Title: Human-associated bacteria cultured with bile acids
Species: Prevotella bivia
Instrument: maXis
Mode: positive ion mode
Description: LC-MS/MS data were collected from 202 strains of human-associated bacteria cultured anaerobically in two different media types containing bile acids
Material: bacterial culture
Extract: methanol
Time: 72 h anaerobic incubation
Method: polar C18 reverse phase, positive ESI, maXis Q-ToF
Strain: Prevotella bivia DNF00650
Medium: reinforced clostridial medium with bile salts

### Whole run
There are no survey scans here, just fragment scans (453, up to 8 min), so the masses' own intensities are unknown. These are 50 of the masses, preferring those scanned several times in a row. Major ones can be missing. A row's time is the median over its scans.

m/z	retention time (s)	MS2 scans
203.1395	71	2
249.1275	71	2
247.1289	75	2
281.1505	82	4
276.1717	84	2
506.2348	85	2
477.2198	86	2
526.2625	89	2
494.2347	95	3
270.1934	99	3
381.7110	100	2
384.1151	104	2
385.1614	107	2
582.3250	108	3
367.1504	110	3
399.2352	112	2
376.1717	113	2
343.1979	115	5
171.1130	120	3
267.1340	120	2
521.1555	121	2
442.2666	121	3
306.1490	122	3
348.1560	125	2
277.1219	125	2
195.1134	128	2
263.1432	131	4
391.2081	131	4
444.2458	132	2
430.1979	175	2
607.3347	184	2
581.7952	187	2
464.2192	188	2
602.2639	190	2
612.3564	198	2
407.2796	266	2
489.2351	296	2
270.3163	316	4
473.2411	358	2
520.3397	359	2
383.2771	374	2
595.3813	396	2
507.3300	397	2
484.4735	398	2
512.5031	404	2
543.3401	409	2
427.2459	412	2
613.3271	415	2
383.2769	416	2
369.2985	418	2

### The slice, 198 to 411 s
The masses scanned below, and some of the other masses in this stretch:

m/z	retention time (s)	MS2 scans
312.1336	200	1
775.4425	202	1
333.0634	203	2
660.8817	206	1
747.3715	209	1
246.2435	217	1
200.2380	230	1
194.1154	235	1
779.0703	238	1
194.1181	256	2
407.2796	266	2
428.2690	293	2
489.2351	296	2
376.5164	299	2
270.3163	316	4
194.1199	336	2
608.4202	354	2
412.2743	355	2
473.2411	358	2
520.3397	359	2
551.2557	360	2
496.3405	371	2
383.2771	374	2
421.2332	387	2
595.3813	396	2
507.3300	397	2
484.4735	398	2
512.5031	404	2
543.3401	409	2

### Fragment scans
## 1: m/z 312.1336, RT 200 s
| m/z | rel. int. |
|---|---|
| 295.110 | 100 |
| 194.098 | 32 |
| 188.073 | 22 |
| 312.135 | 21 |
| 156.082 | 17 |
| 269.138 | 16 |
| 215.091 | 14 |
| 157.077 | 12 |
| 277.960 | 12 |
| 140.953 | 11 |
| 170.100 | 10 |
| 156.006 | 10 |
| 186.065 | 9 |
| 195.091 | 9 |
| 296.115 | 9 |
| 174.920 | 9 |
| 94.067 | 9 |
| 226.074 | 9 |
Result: The ion is C17H18N3O3+. A better scan would help confirm this.

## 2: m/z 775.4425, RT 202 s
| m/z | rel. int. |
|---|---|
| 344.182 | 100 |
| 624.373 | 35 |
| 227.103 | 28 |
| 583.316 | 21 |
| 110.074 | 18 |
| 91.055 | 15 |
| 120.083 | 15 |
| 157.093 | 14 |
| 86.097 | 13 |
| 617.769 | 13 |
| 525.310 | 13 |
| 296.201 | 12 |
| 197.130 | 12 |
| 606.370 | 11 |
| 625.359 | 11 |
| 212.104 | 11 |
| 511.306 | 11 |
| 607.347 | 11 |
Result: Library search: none. No formula scored well. Small ions: 86.097 C5H12N+.

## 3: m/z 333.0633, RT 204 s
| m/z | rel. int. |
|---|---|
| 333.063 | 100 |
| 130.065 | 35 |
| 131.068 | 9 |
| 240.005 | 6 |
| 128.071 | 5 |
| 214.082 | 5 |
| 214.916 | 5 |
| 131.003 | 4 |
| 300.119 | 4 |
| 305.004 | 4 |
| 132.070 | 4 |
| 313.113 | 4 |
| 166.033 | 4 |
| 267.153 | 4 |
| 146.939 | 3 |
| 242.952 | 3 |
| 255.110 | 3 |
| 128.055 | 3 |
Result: [M+Na]+ of C12H14N4O4S; a weak lead is Sulfadimethoxine, COc1cc(NS(=O)(=O)c2ccc(N)cc2)nc(OC)n1 or something close to it. Another ion of the same compound would help confirm this.
Assigned peaks:
  128.071 C6H10NO2+
  130.065 C9H8N+
  166.033 C8H8NOS+
  214.082 C8H12N3O4+
  240.005 C6H7N3NaO4S+ loss of C6H7N
  333.063 C12H14N4NaO4S+ (precursor)

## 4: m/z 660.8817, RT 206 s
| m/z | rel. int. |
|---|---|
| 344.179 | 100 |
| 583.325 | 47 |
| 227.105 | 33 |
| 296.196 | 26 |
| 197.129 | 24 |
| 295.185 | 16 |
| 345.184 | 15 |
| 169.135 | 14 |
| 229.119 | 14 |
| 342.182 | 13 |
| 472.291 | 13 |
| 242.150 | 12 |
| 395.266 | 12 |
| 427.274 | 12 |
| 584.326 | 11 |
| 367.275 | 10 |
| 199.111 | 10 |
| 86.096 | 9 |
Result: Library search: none. No formula scored well. Small ions: 169.135 C9H17N2O+, 86.096 C5H12N+.

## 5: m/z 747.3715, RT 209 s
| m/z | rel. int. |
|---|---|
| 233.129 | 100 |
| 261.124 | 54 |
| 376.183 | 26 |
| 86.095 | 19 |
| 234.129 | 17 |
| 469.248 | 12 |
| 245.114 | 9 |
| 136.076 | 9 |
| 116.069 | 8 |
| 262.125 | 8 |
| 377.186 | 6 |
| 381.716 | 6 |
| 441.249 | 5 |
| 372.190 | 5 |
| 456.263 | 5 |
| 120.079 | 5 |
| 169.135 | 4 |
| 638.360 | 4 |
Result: Ion C39H51N6O9+, likely [M+H]+ of C39H50N6O9; structure open.
Assigned peaks:
  136.076 C8H10NO+
  233.129 C13H17N2O2+
  261.124 C14H17N2O3+
  469.248 C30H33N2O3+

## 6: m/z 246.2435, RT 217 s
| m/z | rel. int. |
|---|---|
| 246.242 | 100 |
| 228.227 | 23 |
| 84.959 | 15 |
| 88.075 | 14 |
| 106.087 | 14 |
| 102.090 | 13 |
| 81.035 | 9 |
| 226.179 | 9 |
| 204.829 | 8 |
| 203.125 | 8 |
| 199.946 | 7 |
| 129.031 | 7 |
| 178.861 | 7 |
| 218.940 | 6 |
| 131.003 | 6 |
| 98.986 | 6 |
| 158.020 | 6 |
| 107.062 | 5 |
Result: The ion is C14H32NO2+. A better scan would help confirm this.

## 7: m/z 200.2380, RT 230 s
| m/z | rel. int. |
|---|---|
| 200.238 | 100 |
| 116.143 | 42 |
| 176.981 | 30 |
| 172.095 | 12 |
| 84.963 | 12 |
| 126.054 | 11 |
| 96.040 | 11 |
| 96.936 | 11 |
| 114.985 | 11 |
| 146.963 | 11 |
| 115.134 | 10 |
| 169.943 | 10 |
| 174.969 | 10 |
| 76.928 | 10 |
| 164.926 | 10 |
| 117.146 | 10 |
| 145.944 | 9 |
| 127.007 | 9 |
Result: Ion formula probably C13H30N+.

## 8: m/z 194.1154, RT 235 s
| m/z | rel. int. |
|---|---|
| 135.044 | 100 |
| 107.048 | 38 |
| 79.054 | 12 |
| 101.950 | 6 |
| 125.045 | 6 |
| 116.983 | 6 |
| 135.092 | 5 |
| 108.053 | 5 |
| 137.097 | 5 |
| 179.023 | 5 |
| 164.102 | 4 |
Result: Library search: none. No formula scored well. Small ions: 135.092 C8H11N2+, 79.054 C6H7+.

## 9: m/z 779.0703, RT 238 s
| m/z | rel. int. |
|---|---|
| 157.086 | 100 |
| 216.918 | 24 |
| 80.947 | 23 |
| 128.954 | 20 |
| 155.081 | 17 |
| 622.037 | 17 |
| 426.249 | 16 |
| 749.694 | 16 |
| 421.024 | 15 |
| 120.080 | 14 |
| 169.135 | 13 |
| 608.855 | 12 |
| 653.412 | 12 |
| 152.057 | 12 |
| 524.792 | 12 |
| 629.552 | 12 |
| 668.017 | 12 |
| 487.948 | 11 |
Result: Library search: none. No formula scored well. Small ions: 157.086 C8H13O3+, 120.080 C8H10N+.

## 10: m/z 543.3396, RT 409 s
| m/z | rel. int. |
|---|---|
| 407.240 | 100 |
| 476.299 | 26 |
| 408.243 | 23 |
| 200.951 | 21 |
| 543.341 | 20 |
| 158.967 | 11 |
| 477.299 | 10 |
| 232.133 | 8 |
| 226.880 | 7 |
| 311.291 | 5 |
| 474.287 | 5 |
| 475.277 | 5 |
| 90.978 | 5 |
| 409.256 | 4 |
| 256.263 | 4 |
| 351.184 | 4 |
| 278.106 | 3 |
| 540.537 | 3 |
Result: Ion formula probably C29H48N2NaO6+. Another ion of the same compound would help confirm this.
Assigned peaks:
  232.133 C14H18NO2+
  256.263 C16H34NO+
  407.240 C21H36NaO6+
  409.256 C21H38NaO6+
  474.287 C27H40NO6+
  475.277 C24H40N2NaO6+ loss of C5H8
  543.341 C29H48N2NaO6+ (precursor)

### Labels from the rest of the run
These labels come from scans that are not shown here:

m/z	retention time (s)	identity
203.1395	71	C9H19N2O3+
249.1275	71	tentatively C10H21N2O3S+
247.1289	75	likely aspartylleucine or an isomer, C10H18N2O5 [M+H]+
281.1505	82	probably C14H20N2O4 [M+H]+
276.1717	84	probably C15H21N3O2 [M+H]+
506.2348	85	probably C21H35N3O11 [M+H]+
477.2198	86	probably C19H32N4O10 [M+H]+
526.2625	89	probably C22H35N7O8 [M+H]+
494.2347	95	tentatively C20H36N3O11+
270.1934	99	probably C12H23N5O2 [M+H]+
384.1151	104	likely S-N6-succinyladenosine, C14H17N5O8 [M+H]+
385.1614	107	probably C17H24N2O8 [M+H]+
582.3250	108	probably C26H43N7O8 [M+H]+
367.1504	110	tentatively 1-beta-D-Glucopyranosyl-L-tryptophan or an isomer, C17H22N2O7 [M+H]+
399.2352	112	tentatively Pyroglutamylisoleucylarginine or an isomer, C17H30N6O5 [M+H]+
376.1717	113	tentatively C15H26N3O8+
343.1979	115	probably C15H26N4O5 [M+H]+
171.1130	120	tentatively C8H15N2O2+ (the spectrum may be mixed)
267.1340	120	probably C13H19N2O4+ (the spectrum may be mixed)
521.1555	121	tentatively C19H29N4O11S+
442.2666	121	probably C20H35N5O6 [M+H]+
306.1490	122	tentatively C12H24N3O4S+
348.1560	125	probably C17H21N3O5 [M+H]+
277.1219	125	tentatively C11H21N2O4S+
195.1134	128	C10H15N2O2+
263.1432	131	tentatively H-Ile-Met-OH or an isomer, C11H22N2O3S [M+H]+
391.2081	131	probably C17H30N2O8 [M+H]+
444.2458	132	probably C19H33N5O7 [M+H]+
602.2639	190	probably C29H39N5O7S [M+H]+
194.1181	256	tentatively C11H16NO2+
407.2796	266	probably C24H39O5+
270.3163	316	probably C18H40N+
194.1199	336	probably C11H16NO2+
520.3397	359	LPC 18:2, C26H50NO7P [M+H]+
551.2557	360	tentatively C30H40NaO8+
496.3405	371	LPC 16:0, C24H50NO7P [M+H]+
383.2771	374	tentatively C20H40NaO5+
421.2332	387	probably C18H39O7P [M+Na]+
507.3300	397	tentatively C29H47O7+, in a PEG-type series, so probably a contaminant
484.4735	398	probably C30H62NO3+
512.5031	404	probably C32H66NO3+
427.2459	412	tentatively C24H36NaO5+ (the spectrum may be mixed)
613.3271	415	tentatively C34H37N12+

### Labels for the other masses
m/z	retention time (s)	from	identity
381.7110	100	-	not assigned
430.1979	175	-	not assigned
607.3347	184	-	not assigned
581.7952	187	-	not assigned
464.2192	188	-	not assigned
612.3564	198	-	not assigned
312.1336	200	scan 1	probably C17H18N3O3+
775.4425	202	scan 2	not assigned
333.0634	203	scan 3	tentatively Sulfadimethoxine or an isomer, C12H14N4O4S [M+Na]+, often an added standard
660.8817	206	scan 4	not assigned
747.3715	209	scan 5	probably C39H50N6O9 [M+H]+
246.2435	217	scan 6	probably C14H32NO2+
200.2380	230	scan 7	tentatively C13H30N+
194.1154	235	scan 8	not assigned
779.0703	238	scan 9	not assigned
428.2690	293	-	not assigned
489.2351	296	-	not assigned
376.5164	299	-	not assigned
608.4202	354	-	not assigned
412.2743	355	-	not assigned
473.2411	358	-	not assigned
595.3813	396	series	likely a PEG-type polymer or detergent, one of a series with steps of C2H4O
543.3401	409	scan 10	tentatively C29H48N2NaO6+
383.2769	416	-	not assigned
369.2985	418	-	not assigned